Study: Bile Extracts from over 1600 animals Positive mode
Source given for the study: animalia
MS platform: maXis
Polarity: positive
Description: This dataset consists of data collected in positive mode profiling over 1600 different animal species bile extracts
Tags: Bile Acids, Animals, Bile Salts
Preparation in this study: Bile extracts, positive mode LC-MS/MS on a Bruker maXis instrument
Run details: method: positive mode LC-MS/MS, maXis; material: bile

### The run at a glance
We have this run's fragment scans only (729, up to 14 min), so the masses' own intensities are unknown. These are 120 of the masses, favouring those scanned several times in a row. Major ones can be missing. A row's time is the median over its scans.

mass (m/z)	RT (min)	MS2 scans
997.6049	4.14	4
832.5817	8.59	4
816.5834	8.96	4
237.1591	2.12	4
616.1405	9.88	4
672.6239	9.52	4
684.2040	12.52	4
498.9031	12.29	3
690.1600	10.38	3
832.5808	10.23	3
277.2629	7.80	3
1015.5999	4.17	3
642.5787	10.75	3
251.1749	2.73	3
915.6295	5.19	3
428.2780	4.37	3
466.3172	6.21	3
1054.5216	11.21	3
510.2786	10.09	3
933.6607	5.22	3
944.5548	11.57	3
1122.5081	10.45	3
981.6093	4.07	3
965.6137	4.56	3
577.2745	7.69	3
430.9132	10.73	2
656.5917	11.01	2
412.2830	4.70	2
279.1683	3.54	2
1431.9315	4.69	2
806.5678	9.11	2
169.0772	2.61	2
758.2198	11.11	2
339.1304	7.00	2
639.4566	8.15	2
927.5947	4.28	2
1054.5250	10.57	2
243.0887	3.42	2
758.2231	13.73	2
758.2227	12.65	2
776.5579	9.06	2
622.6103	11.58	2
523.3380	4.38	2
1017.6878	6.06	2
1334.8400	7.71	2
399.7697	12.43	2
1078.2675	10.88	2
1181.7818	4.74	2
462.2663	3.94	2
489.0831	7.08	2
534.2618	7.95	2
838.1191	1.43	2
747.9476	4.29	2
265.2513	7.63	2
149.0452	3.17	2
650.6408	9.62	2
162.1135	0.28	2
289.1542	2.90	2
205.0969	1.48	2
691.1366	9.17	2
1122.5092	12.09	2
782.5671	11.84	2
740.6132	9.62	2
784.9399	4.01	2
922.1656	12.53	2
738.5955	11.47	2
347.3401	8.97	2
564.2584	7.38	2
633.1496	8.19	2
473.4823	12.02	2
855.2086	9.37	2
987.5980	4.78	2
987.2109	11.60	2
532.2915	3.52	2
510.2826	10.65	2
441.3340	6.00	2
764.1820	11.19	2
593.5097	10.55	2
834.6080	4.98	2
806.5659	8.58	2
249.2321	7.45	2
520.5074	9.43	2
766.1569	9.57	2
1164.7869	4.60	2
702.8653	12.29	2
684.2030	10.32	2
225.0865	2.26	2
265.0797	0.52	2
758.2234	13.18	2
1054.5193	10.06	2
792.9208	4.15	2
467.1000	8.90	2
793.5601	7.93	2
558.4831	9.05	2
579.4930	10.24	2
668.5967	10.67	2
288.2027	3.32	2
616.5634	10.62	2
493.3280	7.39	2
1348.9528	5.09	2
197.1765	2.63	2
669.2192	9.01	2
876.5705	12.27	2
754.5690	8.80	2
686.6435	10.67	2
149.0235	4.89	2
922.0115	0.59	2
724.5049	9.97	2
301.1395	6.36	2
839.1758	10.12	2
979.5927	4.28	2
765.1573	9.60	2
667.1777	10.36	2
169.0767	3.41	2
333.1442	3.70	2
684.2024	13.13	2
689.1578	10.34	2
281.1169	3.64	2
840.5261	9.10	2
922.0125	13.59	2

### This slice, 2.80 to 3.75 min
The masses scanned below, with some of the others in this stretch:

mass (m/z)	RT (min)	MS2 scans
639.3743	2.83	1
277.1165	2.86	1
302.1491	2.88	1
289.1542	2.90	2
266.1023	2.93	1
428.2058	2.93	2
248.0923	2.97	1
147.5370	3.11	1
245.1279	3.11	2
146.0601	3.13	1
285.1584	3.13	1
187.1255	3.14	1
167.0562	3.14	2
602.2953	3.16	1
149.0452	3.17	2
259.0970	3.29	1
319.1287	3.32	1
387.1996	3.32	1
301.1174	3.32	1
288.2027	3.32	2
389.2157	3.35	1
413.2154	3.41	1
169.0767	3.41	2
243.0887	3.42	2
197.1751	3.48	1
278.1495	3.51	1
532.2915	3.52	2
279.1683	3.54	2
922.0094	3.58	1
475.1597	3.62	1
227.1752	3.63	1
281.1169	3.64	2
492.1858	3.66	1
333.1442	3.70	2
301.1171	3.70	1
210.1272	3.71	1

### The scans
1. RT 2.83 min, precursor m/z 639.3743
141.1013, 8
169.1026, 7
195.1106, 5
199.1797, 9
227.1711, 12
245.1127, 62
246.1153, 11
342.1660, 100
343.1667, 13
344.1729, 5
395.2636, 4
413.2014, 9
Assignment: Likely formula C30H50N6O9 ([M+H]+, ion C30H51N6O9+). Likely class: Polypeptides.
Annotated peaks: 141.1013 = C7H13N2O+; 199.1797 = C11H23N2O+

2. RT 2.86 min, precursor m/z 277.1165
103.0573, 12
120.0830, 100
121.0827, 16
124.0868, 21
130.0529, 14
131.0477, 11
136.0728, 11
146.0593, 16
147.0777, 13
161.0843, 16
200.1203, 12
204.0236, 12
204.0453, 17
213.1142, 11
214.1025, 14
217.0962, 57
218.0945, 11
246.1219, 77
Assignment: Ion formula probably C14H17N2O4+. This scan alone may not settle the call. Some main peaks are unassigned, so the spectrum may be mixed.

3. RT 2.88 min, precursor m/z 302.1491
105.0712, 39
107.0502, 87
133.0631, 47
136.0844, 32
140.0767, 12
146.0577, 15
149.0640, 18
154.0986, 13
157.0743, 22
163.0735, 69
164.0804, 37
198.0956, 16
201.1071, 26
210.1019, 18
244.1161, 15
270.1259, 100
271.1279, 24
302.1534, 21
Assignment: Ion formula probably C16H20N3O3+.
Annotated peaks: 105.0712 = C8H9+ (loss of C8H11N3O3); 107.0502 = C7H7O+ (loss of C9H13N3O2); 157.0743 = C10H9N2+ (loss of C6H11NO3); 164.0804 = C8H10N3O+ (loss of C8H10O2); 210.1019 = C13H12N3+ (loss of C3H8O3); 270.1259 = C15H16N3O2+ (loss of CH4O)

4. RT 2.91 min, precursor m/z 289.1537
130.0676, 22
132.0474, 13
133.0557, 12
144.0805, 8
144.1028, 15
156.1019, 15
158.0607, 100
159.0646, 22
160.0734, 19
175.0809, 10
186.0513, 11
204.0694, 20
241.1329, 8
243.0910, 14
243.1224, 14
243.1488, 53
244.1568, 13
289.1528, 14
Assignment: Ion formula probably C16H21N2O3+.
Annotated peaks: 144.0805 = C10H10N+ (loss of C6H11NO3); 144.1028 = C7H14NO2+ (loss of C9H7NO); 156.1019 = C8H14NO2+ (loss of C8H7NO); 158.0607 = C10H8NO+ (loss of C6H13NO2); 241.1329 = C15H17N2O+ (loss of CH4O2); 243.1488 = C15H19N2O+ (loss of CH2O2); 289.1528 = C16H21N2O3+ precursor

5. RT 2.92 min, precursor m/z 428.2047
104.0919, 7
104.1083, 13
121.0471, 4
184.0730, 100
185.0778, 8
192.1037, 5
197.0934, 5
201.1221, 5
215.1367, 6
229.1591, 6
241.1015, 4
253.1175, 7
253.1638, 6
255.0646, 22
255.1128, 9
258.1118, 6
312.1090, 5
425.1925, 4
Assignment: Likely the lipid LPC 9:1;O2 (C17H34NO9P, [M+H]+). This scan alone may not settle the call.
Annotated peaks: 104.1083 = C5H14NO+; 184.0730 = C5H15NO4P+; 192.1037 = C11H14NO2+; 229.1591 = C16H21O+; 253.1175 = C10H22O5P+ (loss of C7H13NO4); 253.1638 = C11H25O6+ (loss of C6H10NO3P); 255.0646 = C8H16O7P+ (loss of C9H19NO2); 258.1118 = C8H21NO6P+ (loss of C9H14O3)

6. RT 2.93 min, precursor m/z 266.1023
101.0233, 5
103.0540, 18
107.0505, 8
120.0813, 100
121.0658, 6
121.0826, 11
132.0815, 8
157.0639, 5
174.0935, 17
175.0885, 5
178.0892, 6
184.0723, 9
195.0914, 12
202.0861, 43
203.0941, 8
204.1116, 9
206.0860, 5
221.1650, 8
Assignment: Tentatively N-succinyl-phenylalanine, O=C(O)CCC(=O)NC(Cc1ccccc1)C(=O)O (C13H15NO5, [M+H]+). Likely class: Carboxylic acids and derivatives.
Structure candidates for C13H15NO5 [M+H]+, most likely first: 0.65 N-succinyl-phenylalanine, O=C(O)CCC(=O)NC(Cc1ccccc1)C(=O)O; 0.35 something else
Annotated peaks: 101.0233 = C4H5O3+ (loss of C9H11NO2); 103.0540 = C8H7+ (loss of C5H9NO5); 107.0505 = C7H7O+ (loss of C6H9NO4); 120.0813 = C8H10N+ (loss of C5H6O5); 121.0658 = C8H9O+ (loss of C5H7NO4); 132.0815 = C9H10N+ (loss of C4H6O5); 157.0639 = C11H9O+ (loss of C2H7NO4); 202.0861 = C12H12NO2+ (loss of CH2O2 + H2O)

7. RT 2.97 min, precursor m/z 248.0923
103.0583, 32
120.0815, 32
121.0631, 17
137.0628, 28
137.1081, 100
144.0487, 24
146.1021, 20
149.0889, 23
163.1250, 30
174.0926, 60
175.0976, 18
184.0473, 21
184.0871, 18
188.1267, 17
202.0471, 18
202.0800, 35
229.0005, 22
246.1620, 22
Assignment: Ion formula probably C13H14NO4+. This scan alone may not settle the call. Some main peaks are unassigned, so the spectrum may be mixed.

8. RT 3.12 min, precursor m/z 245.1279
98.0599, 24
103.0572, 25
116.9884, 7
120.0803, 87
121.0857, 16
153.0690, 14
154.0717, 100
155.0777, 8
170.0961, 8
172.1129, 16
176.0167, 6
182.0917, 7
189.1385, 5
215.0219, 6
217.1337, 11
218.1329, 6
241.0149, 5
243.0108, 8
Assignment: Likely formula C14H16N2O2 ([M+H]+, ion C14H17N2O2+). Likely class: Carboxylic acids and derivatives.
Structure candidates for C14H16N2O2 [M+H]+, most likely first: 0.28 cyclo(L-Phe-D-Pro), O=C1NC(Cc2ccccc2)C(=O)N2CCCC12; 0.72 something else
Annotated peaks: 98.0599 = C5H8NO+ (loss of C9H9NO); 120.0803 = C8H10N+ (loss of C6H7NO2); 153.0690 = C12H9+ (loss of C2H8N2O2); 170.0961 = C12H12N+ (loss of C2H5NO2); 172.1129 = C12H14N+ (loss of C2H3NO2); 189.1385 = C12H17N2+ (loss of C2O2); 217.1337 = C13H17N2O+ (loss of CO)

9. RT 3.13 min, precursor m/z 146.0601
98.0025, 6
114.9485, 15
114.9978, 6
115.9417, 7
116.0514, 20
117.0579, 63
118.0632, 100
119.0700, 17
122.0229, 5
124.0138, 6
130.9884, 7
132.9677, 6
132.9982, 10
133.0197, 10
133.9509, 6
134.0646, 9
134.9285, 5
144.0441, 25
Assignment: The ion is C9H8NO+. This scan alone may not settle the call.
Annotated peaks: 118.0632 = C8H8N+ (loss of CO)

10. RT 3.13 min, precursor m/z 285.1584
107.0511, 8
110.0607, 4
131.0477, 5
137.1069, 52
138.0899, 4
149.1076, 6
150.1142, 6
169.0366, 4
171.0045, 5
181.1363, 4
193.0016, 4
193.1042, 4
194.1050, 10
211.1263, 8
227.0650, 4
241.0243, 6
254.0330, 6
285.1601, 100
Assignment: Ion formula probably C17H21N2O2+.
Structure candidates for C17H20N2O2 [M+H]+, most likely first: 0.28 tropicamide, CCN(Cc1ccncc1)C(=O)C(CO)c1ccccc1; 0.72 something else
Annotated peaks: 110.0607 = C6H8NO+ (loss of C11H13NO); 131.0477 = C9H7O+ (loss of C8H14N2O); 137.1069 = C8H13N2+ (loss of C9H8O2); 138.0899 = C8H12NO+ (loss of C9H9NO); 149.1076 = C9H13N2+ (loss of C8H8O2); 285.1601 = C17H21N2O2+ precursor

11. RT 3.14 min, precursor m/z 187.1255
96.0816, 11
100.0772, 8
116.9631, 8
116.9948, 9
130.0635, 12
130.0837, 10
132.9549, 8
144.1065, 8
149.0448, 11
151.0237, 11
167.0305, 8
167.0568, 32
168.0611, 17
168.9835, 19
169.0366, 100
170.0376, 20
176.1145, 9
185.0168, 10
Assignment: By mass alone: 96.0816 C6H10N+.

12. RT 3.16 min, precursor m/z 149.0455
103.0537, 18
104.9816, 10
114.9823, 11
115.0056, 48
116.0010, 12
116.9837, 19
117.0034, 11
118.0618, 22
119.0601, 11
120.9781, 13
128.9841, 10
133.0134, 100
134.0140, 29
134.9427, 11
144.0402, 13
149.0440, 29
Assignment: Ion formula probably C5H9O5+. This scan alone may not settle the call. Some main peaks are unassigned, so the spectrum may be mixed.

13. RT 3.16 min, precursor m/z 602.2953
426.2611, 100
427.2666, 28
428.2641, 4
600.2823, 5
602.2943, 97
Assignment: Mass differences fit C6H8O6 to 426.2611. Tentative formulas, best first: C32H44NO10+, score 0.21.

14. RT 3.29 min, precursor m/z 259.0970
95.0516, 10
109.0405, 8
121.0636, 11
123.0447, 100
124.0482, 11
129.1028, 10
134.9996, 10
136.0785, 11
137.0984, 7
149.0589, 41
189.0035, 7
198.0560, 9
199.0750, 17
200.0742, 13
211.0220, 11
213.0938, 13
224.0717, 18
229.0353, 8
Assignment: Likely formula C15H14O4 ([M+H]+, ion C15H15O4+).
Annotated peaks: 121.0636 = C8H9O+ (loss of C7H6O3); 123.0447 = C7H7O2+ (loss of C8H8O2); 149.0589 = C9H9O2+ (loss of C6H6O2); 199.0750 = C13H11O2+ (loss of C2H4O2)

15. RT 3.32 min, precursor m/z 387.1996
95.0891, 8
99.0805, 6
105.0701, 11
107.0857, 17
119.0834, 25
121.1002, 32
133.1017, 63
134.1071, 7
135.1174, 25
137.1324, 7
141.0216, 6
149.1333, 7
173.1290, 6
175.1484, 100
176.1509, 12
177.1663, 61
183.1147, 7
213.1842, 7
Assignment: Likely formula C19H30O8 ([M+H]+, ion C19H31O8+).
Annotated peaks: 99.0805 = C6H11O+; 105.0701 = C8H9+; 107.0857 = C8H11+; 119.0834 = C9H11+; 121.1002 = C9H13+; 133.1017 = C10H13+; 135.1174 = C10H15+; 137.1324 = C10H17+; 149.1333 = C11H17+; 175.1484 = C13H19+; 183.1147 = C14H15+; 213.1842 = C13H25O2+ (loss of C6H6O6)

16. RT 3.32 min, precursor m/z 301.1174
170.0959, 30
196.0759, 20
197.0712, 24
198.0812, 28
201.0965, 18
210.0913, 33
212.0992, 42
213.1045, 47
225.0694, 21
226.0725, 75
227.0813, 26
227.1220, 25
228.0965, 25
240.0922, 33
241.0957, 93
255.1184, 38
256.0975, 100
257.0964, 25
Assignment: Ion formula probably C16H17N2O4+. This scan alone may not settle the call.
Annotated peaks: 170.0959 = C12H12N+ (loss of C4H5NO4); 196.0759 = C13H10NO+ (loss of C3H7NO3); 197.0712 = C12H9N2O+ (loss of C4H8O3); 210.0913 = C14H12NO+ (loss of C2H5NO3); 227.0813 = C13H11N2O2+ (loss of C3H6O2); 241.0957 = C14H13N2O2+ (loss of C2H4O2); 256.0975 = C15H14NO3+ (loss of CH3NO)

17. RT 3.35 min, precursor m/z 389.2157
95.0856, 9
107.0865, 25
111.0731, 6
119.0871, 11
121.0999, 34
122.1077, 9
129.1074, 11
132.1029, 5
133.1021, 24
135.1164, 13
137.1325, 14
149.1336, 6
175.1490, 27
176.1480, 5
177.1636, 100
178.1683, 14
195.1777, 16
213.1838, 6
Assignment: The ion is C19H33O8+.
Annotated peaks: 95.0856 = C7H11+; 107.0865 = C8H11+; 119.0871 = C9H11+; 121.0999 = C9H13+; 133.1021 = C10H13+; 135.1164 = C10H15+; 137.1325 = C10H17+; 149.1336 = C11H17+; 175.1490 = C13H19+; 177.1636 = C13H21+; 213.1838 = C13H25O2+ (loss of C6H8O6)

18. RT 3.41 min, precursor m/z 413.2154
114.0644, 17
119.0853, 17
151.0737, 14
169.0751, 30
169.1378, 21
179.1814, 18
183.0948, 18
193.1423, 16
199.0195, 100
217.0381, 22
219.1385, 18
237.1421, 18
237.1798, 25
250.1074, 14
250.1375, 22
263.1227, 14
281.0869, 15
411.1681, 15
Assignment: By mass alone: 114.0644 C4H8N3O+.

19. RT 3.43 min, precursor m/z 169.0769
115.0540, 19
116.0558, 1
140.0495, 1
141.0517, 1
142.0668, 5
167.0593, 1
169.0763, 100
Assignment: Tentatively Norharman, c1ccc2c(c1)[nH]c1cnccc12 (C11H8N2, [M+H]+). Likely class: Indoles and derivatives. This scan alone may not settle the call.
Structure candidates for C11H8N2 [M+H]+, most likely first: 0.58 Norharman, c1ccc2c(c1)[nH]c1cnccc12; 0.04 Carboline, c1ccc2c(c1)[nH]c1ncccc12; 0.38 something else
Annotated peaks: 115.0540 = C9H7+ (loss of C2H2N2); 140.0495 = C10H6N+ (loss of CH3N); 169.0763 = C11H9N2+ precursor

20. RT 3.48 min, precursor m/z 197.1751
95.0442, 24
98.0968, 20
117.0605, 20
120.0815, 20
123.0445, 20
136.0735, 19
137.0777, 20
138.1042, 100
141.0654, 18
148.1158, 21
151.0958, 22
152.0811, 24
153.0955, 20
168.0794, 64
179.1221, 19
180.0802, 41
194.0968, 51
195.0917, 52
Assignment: By mass alone: 98.0968 C6H12N+.

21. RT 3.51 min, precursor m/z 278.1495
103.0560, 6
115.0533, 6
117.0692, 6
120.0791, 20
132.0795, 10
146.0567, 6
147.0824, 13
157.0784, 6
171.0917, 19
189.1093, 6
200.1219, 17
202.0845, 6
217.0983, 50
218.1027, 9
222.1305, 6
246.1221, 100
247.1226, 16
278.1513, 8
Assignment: Mass differences fit CH4O to 246.1221. Tentative formulas, best first: C14H20N3O3+, score 0.33.

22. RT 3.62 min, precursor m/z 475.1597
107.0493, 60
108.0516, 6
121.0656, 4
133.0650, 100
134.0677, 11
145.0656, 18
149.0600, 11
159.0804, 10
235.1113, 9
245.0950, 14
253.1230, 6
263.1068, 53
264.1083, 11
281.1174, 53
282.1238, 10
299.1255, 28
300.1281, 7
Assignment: Likely formula C24H26O10 ([M+H]+, ion C24H27O10+). Likely class: Lignan glycosides.
Structure candidates for C24H26O10 [M+H]+, most likely first: 0.36 Enterolactone 3''-glucuronide, O=C1OCC(Cc2cccc(OC3OC(C(=O)O)C(O)C(O)C3O)c2)C1Cc1cccc(O)c1; 0.32 Enterolactone 3'-glucuronide, O=C1OCC(Cc2cccc(O)c2)C1Cc1cccc(OC2OC(C(=O)O)C(O)C(O)C2O)c1; 0.32 something else
Annotated peaks: 107.0493 = C7H7O+; 121.0656 = C8H9O+; 133.0650 = C9H9O+; 145.0656 = C10H9O+; 149.0600 = C9H9O2+; 159.0804 = C11H11O+; 235.1113 = C17H15O+; 245.0950 = C18H13O+; 253.1230 = C17H17O2+; 263.1068 = C18H15O2+; 281.1174 = C18H17O3+ (loss of C6H10O7); 299.1255 = C18H19O4+ (loss of C6H8O6)

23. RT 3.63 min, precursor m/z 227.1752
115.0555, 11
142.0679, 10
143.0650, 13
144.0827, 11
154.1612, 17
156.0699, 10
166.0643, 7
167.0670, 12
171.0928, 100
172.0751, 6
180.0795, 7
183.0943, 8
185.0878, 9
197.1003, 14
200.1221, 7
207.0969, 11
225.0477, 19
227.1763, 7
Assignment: The ion is C12H23N2O2+. This scan alone may not settle the call. Some main peaks are unassigned, so the spectrum may be mixed.

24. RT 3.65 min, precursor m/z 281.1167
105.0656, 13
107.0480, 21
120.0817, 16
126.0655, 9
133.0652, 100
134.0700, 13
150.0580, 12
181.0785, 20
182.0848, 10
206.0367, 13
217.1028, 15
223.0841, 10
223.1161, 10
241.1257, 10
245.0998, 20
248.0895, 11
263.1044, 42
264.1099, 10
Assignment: Mass differences fit H2O to 263.1044, CH2O2 + H2O to 217.1028. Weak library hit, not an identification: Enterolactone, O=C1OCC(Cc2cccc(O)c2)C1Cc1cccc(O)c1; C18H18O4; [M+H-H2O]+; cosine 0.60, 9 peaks.

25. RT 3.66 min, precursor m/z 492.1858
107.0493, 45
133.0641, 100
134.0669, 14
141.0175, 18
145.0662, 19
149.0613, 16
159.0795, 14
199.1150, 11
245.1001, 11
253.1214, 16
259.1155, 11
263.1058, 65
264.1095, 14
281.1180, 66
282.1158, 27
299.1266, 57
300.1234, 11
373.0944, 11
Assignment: Elutes with scan 22, and the two masses fit one molecule, C24H26O10, as [M+H]+ there and [M+NH4]+ here. The ion is then C24H30NO10+.
Annotated peaks: 107.0493 = C7H7O+; 133.0641 = C9H9O+; 141.0175 = C6H5O4+; 145.0662 = C10H9O+; 149.0613 = C9H9O2+; 159.0795 = C11H11O+; 245.1001 = C11H17O6+; 253.1214 = C17H17O2+; 259.1155 = C12H19O6+; 263.1058 = C18H15O2+; 281.1180 = C18H17O3+; 282.1158 = C10H20NO8+; 299.1266 = C18H19O4+ (loss of C6H11NO6); 300.1234 = C17H18NO4+ (loss of C7H12O6)

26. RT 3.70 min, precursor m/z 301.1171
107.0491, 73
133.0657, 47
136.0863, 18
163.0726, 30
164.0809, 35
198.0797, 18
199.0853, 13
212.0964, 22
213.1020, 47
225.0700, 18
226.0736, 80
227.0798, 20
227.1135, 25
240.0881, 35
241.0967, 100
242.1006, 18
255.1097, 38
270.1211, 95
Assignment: Ion formula probably C16H17N2O4+.
Annotated peaks: 107.0491 = C7H7O+ (loss of C9H10N2O3); 133.0657 = C9H9O+ (loss of C7H8N2O3); 163.0726 = C5H11N2O4+ (loss of C11H6); 199.0853 = C12H11N2O+ (loss of C4H6O3); 213.1020 = C13H13N2O+ (loss of C3H4O3); 241.0967 = C14H13N2O2+ (loss of C2H4O2); 255.1097 = C15H15N2O2+ (loss of CH2O2)

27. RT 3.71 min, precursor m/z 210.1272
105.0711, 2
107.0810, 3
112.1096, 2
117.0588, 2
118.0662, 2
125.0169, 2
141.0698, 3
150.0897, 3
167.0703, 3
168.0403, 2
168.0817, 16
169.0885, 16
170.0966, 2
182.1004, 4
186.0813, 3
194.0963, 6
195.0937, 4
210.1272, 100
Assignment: Likely formula C15H15N ([M+H]+, ion C15H16N+).
Structure candidates for C15H15N [M+H]+, most likely first: 0.28 Centanafadine, c1ccc2cc(C34CNCC3C4)ccc2c1; 0.72 something else
Annotated peaks: 105.0711 = C8H9+ (loss of C7H7N); 118.0662 = C8H8N+ (loss of C7H8); 141.0698 = C11H9+ (loss of C4H7N); 168.0817 = C12H10N+ (loss of C3H6); 170.0966 = C12H12N+ (loss of C3H4); 194.0963 = C14H12N+ (loss of CH4); 210.1272 = C15H16N+ precursor

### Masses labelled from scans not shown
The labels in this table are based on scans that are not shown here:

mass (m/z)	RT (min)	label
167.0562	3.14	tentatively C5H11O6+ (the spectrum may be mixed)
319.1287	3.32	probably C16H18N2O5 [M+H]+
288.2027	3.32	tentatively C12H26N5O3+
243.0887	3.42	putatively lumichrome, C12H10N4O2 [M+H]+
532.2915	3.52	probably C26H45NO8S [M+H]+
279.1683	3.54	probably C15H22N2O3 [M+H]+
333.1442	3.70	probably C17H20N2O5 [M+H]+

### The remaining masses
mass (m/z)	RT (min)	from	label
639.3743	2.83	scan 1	probably C30H50N6O9 [M+H]+
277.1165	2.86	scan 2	tentatively C14H17N2O4+ (the spectrum may be mixed)
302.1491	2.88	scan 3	tentatively C16H20N3O3+
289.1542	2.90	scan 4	tentatively C16H21N2O3+
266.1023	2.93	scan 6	tentatively N-succinyl-phenylalanine, C13H15NO5 [M+H]+
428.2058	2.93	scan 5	likely LPC 9:1;O2, C17H34NO9P [M+H]+
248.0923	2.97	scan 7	tentatively C13H14NO4+ (the spectrum may be mixed)
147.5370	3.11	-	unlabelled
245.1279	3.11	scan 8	probably C14H16N2O2 [M+H]+
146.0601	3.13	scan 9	probably C9H8NO+
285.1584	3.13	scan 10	tentatively C17H21N2O2+
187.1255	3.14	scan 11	unlabelled
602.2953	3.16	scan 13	unlabelled
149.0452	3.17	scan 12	tentatively C5H9O5+ (the spectrum may be mixed)
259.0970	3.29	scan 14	probably C15H14O4 [M+H]+
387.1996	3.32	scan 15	probably C19H30O8 [M+H]+
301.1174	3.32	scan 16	tentatively C16H17N2O4+
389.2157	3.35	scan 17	C19H33O8+
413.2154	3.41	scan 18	unlabelled
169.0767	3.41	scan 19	tentatively Norharman, C11H8N2 [M+H]+
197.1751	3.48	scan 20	unlabelled
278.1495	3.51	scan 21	unlabelled
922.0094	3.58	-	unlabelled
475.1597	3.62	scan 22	probably C24H26O10 [M+H]+
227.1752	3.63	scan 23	probably C12H23N2O2+ (the spectrum may be mixed)
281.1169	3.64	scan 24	unlabelled
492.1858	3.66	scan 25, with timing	probably [M+NH4]+ of the molecule that gives 475.1597 (C24H26O10)
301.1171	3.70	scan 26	tentatively C16H17N2O4+
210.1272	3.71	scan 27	probably C15H15N [M+H]+

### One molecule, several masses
- At 3.62 min, 2 masses probably come from one molecule, C24H26O10: 475.1597 [M+H]+ and 492.1858 [M+NH4]+.